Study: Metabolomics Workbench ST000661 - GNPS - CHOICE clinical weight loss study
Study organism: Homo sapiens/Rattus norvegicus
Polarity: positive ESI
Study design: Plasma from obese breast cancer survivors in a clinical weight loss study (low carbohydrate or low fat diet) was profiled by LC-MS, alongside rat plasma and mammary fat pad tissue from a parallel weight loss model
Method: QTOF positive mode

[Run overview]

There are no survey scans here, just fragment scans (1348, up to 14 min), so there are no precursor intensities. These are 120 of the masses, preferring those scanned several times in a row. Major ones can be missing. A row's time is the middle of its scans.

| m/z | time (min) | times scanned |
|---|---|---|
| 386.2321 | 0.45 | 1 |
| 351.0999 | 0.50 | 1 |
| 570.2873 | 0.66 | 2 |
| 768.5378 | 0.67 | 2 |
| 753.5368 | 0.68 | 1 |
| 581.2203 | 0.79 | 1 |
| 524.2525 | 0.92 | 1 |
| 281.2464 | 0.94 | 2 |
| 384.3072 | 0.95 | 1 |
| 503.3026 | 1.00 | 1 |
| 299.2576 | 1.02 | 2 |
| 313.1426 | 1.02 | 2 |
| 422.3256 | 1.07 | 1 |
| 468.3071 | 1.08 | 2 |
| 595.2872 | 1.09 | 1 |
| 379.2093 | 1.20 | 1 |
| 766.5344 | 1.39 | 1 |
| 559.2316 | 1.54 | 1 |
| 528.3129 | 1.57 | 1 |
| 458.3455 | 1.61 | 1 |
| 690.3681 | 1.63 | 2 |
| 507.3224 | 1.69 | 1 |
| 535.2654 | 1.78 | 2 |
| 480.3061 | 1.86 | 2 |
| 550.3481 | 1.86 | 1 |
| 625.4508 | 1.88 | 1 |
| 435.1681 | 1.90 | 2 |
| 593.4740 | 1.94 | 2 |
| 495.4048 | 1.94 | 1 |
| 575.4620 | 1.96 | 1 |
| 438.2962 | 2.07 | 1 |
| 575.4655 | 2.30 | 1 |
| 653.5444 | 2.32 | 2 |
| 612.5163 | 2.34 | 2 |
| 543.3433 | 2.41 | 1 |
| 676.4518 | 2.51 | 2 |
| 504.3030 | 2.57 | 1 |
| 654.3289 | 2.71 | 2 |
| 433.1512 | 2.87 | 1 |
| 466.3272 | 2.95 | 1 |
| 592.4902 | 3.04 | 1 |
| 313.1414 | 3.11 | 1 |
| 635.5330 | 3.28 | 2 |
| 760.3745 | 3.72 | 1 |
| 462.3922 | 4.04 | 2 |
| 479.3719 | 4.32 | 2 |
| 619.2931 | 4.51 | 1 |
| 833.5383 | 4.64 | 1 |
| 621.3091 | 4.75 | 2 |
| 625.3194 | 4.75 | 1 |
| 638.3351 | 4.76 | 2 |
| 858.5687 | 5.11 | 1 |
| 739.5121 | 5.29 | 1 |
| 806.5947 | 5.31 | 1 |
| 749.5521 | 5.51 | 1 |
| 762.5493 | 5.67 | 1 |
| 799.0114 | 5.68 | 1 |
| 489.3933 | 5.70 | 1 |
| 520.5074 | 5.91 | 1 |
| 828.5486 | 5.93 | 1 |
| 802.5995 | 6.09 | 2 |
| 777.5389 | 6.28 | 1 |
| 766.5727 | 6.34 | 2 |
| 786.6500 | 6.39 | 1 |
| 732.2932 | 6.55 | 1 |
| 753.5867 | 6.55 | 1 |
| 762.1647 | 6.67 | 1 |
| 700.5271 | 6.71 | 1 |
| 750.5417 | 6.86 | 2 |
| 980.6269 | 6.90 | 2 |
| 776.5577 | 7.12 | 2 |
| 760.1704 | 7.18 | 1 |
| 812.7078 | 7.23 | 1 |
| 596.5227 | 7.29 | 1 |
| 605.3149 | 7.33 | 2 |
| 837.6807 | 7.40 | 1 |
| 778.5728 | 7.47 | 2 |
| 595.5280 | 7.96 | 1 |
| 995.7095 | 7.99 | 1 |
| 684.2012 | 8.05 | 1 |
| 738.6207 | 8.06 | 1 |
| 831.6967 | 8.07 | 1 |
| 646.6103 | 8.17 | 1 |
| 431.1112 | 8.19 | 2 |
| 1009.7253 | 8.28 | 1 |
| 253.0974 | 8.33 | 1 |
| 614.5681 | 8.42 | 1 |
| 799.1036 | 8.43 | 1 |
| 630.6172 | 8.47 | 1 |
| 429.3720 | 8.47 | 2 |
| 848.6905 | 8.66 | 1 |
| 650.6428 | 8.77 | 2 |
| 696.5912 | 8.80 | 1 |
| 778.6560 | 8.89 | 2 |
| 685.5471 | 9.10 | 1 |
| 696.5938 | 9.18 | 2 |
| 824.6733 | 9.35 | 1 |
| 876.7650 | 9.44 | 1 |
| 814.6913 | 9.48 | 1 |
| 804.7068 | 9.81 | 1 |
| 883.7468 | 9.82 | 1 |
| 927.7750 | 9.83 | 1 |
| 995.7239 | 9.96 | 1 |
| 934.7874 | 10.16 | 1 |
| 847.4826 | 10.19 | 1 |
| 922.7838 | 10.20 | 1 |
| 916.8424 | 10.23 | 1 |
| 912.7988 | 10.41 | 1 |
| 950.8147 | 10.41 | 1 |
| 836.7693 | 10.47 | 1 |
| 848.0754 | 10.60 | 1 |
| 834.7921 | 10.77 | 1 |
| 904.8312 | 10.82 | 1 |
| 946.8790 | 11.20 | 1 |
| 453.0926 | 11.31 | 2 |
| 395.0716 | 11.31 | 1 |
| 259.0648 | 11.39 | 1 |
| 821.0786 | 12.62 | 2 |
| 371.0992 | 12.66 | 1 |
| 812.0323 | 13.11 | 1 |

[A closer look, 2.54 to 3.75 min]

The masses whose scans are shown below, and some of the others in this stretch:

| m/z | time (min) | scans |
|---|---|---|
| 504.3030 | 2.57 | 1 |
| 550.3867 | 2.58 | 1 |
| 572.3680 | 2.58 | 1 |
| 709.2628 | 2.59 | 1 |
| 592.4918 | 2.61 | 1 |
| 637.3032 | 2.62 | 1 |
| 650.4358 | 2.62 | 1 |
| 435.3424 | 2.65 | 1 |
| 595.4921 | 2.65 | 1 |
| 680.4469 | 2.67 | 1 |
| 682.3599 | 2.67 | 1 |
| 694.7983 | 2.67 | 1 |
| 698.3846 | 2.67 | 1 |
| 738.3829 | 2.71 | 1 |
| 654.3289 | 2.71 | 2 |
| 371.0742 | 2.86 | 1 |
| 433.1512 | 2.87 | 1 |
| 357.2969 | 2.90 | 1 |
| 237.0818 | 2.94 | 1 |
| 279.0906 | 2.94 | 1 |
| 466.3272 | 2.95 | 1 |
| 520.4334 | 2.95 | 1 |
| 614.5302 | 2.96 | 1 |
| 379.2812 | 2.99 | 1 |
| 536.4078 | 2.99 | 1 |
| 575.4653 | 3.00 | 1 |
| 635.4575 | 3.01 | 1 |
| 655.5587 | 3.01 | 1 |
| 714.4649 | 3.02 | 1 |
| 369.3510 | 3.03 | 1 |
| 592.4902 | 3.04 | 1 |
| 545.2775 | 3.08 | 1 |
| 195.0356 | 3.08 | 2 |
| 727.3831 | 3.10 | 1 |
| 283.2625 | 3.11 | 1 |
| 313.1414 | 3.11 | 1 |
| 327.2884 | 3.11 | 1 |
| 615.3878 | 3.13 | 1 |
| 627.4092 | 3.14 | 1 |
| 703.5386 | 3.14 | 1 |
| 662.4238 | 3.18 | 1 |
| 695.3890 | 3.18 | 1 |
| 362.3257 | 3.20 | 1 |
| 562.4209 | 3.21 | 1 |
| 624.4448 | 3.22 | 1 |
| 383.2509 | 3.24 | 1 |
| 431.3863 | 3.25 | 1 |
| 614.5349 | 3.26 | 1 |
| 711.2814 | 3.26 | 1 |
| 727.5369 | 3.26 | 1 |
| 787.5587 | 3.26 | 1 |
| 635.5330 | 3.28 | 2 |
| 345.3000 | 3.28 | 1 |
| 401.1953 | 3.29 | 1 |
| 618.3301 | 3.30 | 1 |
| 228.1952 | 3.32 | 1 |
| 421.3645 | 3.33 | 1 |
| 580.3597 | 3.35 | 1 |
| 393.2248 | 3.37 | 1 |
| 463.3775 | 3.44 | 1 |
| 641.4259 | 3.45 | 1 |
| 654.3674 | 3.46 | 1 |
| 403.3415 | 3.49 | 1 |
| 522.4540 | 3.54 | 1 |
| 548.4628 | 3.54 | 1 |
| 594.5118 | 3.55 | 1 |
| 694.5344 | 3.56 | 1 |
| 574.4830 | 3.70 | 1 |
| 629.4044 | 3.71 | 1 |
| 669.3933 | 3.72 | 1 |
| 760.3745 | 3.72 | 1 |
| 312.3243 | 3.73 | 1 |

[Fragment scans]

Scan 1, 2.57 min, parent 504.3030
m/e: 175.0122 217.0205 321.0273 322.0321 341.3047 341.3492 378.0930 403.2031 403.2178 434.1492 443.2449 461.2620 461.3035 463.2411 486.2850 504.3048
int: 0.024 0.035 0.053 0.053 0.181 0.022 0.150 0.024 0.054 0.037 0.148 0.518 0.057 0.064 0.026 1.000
Likely the lipid LPE 18:0 (C23H48NO7P, [M+Na]+). This scan alone may not settle the call.
Fragment ions:
504.3048 C23H48NNaO7P+ precursor
461.2620 C21H43NaO7P+
341.3047 C21H41O3+
175.0122 C4H9NaO4P+

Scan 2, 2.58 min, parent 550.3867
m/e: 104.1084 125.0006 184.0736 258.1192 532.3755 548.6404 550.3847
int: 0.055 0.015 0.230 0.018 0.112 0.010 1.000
lysophosphatidylcholine; LPC 20:1; C28H56NO7P; [M+H]+. Double-bond position and branching are not determined.
Fragment ions:
550.3847 C28H57NO7P+ precursor
532.3755 C28H55NO6P+
184.0736 C5H15NO4P+
125.0006 C2H6O4P+

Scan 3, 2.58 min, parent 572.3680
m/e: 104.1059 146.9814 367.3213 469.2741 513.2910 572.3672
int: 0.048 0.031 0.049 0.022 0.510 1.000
Elutes with scan 2, and the two masses fit one molecule, C28H56NO7P, as [M+H]+ there and [M+Na]+ here. That would make the ion C28H56NNaO7P+.

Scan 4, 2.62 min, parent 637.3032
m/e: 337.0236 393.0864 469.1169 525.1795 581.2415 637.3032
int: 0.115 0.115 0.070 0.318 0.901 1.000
Ion formula probably C33H51O8P2+. Another ion of the same compound would help confirm this.
Fragment ions:
637.3032 C33H51O8P2+ precursor
581.2415 C29H43O8P2+
525.1795 C25H35O8P2+
469.1169 C21H27O8P2+
393.0864 C15H23O8P2+
337.0236 C11H15O8P2+

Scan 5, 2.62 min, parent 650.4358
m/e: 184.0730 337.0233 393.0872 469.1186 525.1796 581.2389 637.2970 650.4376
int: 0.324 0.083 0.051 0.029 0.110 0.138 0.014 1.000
Ion formula probably C33H65NO9P+.

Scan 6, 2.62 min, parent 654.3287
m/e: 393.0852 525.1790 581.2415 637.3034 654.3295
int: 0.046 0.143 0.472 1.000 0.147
Tentatively CC(C)(C)c1ccc(OP2(=O)OCC3(CO2)COP(=O)(Oc2ccc(C(C)(C)C)cc2C(C)(C)C)OC3)c(C(C)(C)C)c1 (C33H50O8P2, [M+NH4]+).
Fragment ions:
654.3295 C33H54NO8P2+ precursor
637.3034 C33H51O8P2+
581.2415 C29H43O8P2+
525.1790 C25H35O8P2+
393.0852 C15H23O8P2+
Ranked candidates for C33H50O8P2 [M+NH4]+:
0.63 CC(C)(C)c1ccc(OP2(=O)OCC3(CO2)COP(=O)(Oc2ccc(C(C)(C)C)cc2C(C)(C)C)OC3)c(C(C)(C)C)c1
0.37 not listed

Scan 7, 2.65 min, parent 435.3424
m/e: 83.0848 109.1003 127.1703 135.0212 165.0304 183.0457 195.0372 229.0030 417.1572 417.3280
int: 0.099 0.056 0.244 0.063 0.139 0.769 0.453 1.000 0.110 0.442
Small ions: 109.1003 C8H13+, 83.0848 C6H11+. No confident formula. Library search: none.

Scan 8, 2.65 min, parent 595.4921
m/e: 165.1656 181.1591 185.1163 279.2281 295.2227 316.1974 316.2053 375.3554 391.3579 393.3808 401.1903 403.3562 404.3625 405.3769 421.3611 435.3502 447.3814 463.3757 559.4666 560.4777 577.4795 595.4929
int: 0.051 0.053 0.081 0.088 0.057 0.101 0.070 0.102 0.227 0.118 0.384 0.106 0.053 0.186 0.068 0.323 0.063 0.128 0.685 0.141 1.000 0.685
Ion formula C36H67O6+; adduct and structure open. This scan alone may not settle the call.

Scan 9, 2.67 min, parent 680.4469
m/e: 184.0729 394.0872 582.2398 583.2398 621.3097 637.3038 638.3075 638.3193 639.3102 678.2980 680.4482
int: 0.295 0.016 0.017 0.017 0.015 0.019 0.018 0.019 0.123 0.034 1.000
Ion formula probably C34H67NO10P+.
Fragment ions:
680.4482 C34H67NO10P+ precursor
184.0729 C5H15NO4P+

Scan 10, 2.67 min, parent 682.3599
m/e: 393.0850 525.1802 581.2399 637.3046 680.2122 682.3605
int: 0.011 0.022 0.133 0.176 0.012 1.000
Losses from the precursor: C2H7N to 637.3046. Candidate ion formulas, none certain: C35H56NO10S+ 0.35. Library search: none.

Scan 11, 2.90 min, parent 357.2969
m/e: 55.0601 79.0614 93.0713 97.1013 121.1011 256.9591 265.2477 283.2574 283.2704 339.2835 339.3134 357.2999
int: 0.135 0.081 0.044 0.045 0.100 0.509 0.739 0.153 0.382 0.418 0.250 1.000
Small ions: 121.1011 C9H13+, 97.1013 C7H13+. No confident formula. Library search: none.

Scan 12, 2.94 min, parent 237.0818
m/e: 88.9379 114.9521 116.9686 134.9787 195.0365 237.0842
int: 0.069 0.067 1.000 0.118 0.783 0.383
Likely inorganic or metal-containing ion.

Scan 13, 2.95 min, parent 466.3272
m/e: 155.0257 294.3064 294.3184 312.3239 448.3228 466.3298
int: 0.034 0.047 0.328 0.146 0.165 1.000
Ion formula C23H49NO6P+; adduct and structure open.

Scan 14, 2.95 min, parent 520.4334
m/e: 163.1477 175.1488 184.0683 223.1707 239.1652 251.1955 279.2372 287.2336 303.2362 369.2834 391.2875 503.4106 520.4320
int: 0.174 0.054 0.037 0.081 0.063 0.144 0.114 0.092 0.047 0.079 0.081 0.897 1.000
Candidate ion formulas, none certain: C32H58NO4+ 0.58. Top candidate: [M+NH4]+ of C32H54O4. Under C32H58NO4+: fragments: 503.4106 C32H55O4+, 239.1652 C14H23O3+, 175.1488 C13H19+, 163.1477 C12H19+. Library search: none.

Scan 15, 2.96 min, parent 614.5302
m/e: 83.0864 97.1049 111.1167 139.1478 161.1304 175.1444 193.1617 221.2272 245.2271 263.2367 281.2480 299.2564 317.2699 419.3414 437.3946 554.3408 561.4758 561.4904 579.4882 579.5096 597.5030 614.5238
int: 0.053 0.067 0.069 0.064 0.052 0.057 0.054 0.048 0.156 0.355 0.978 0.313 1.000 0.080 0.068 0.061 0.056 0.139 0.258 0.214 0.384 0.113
Likely formula C36H68O6 ([M+NH4]+, ion C36H72NO6+).
Fragment ions:
561.4904 C36H65O4+
317.2699 C18H37O4+
281.2480 C18H33O2+
263.2367 C18H31O+
245.2271 C18H29+
221.2272 C16H29+
139.1478 C10H19+
111.1167 C8H15+
83.0864 C6H11+

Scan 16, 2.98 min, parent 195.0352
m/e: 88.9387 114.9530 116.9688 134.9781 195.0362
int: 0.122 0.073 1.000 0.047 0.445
Likely inorganic or metal-containing ion.

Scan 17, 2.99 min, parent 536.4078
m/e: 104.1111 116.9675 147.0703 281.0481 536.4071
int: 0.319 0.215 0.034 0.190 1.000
Ion formula probably C28H59NO6P+.

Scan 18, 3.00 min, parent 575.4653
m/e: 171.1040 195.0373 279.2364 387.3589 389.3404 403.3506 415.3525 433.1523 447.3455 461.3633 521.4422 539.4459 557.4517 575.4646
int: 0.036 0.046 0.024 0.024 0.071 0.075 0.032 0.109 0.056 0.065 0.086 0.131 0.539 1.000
Ion formula probably C36H63O5+. This scan alone may not settle the call.

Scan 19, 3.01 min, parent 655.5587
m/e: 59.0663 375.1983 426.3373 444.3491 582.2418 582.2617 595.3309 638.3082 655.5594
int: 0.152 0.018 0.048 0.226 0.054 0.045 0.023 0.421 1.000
Ion formula probably C38H75N2O6+. Another ion of the same compound would help confirm this.

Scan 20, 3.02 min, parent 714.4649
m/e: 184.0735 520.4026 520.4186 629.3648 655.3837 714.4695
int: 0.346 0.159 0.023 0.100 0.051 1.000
Tentatively the lipid PS O-32:4 (C38H68NO9P, [M+H]+). This scan alone may not settle the call.
Fragment ions:
714.4695 C38H69NO9P+ precursor
520.4026 C32H57O3P+•
184.0735 C5H15NO4P+

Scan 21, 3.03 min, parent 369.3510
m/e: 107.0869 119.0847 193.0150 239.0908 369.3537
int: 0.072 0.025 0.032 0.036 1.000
Ion formula C27H45+; adduct and structure open. This scan alone may not settle the call.

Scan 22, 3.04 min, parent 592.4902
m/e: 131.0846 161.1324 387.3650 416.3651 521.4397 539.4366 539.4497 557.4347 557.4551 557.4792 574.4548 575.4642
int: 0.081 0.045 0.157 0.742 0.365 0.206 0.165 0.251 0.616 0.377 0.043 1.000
Ion formula probably C36H66NO5+.
Fragment ions:
575.4642 C36H63O5+
557.4792 C36H63NO3+•
557.4551 C36H61O4+
416.3651 C28H48O2+•
161.1324 C12H17+
131.0846 C10H11+

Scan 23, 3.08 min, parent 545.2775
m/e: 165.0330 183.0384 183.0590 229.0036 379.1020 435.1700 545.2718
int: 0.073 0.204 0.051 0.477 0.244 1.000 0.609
No confident formula. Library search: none.

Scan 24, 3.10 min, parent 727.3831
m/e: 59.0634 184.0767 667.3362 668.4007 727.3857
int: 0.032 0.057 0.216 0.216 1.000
Ion formula probably C46H52FN4OS+.
Fragment ions:
727.3857 C46H52FN4OS+ precursor
668.4007 C45H51FN3O+
667.3362 C44H46FN3S+•
184.0767 C12H10NO+

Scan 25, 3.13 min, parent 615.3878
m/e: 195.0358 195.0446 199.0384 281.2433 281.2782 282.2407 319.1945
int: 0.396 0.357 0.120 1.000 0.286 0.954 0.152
Ion formula probably C34H56NaO8+. Another ion of the same compound would help confirm this.

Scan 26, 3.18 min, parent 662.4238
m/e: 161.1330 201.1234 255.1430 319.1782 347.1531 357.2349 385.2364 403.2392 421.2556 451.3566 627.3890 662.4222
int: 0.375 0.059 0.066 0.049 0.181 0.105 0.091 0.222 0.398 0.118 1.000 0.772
Ion formula probably C37H60NO9+.
Fragment ions:
662.4222 C37H60NO9+ precursor
627.3890 C37H55O8+
451.3566 C31H47O2+
385.2364 C24H33O4+
347.1531 C22H21NO3+•
255.1430 C10H23O7+
161.1330 C12H17+

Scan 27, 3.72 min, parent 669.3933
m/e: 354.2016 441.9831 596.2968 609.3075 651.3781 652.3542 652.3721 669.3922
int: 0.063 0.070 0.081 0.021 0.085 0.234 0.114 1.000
Ion formula probably C34H57N2O11+.

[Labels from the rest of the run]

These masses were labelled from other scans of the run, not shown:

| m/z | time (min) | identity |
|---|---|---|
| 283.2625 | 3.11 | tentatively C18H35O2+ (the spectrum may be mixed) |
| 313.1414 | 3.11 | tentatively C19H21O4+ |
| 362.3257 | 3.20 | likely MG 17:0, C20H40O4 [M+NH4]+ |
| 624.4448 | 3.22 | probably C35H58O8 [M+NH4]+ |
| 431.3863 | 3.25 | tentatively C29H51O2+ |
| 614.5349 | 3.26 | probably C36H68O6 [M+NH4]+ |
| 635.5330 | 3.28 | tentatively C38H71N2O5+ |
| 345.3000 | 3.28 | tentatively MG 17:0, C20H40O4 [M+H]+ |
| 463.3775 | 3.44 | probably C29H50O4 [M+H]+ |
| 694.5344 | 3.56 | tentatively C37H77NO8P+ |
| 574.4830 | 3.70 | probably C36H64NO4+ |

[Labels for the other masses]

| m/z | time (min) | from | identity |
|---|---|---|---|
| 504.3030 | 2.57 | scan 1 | likely LPE 18:0, C23H48NO7P [M+Na]+ |
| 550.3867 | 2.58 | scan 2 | LPC 20:1, C28H56NO7P [M+H]+ |
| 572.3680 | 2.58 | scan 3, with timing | probably [M+Na]+ of the molecule that gives 550.3867 (LPC 20:1) |
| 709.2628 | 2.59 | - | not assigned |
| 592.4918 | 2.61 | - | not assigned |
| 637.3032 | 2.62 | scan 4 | tentatively C33H51O8P2+ |
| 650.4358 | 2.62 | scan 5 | tentatively C33H65NO9P+ |
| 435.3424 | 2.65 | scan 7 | not assigned |
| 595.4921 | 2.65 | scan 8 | probably C36H67O6+ |
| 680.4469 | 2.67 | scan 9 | tentatively C34H67NO10P+ |
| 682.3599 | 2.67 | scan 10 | not assigned |
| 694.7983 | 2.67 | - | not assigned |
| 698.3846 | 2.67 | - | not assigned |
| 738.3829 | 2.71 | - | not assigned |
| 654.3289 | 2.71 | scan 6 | tentatively CC(C)(C)c1ccc(OP2(=O)OCC3(CO2)COP(=O)(Oc2ccc(C(C)(C)C)cc2C(C)(C)C)OC3)c(C(C)(C)C)c1, C33H50O8P2 [M+NH4]+, usually a lab contaminant |
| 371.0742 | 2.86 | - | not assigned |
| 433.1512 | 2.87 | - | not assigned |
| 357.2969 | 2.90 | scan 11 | not assigned |
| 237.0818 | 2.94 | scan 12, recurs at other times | probably an inorganic or metal-containing ion (perhaps background, or a peak's tail) |
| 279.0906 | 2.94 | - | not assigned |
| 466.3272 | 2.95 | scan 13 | probably C23H49NO6P+ |
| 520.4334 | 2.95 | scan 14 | not assigned |
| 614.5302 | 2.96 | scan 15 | probably C36H68O6 [M+NH4]+ |
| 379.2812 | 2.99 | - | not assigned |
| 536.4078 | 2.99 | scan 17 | tentatively C28H59NO6P+ |
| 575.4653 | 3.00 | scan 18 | tentatively C36H63O5+ |
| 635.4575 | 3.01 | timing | probably [M+K]+ of the molecule that gives 614.5302 (C36H68O6) |
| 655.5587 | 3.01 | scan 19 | tentatively C38H75N2O6+ |
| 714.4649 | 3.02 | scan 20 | tentatively PS O-32:4, C38H68NO9P [M+H]+ |
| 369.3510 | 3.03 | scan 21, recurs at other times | probably C27H45+ (perhaps background, or a peak's tail) |
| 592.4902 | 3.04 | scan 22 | tentatively C36H66NO5+ |
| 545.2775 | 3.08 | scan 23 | not assigned |
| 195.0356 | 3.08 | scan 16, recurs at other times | probably an inorganic or metal-containing ion (perhaps background, or a peak's tail) |
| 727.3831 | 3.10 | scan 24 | tentatively C46H52FN4OS+ |
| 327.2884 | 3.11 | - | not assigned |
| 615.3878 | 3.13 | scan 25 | tentatively C34H56NaO8+ |
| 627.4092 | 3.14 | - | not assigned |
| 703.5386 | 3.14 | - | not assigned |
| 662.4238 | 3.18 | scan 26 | tentatively C37H60NO9+ |
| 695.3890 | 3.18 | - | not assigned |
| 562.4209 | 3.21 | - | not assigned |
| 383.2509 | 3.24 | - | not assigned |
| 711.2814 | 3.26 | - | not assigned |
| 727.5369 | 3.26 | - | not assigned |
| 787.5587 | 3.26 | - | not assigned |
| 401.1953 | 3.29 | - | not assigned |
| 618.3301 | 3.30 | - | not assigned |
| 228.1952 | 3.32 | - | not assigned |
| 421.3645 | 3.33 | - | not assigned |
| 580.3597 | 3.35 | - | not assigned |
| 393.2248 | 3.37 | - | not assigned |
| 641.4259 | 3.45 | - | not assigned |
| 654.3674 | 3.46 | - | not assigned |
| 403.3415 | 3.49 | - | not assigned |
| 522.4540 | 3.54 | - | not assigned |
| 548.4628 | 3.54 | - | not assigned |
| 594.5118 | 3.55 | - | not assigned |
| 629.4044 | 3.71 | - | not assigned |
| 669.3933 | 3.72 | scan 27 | tentatively C34H57N2O11+ |
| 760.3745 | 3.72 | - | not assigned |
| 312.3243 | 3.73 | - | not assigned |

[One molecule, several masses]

- At 2.58 min, 2 masses probably come from one molecule, LPC 20:1 (C28H56NO7P): 550.3867 [M+H]+ and 572.3680 [M+Na]+.
- At 2.96 min, 2 masses probably come from one molecule, C36H68O6: 614.5302 [M+NH4]+ and 635.4575 [M+K]+.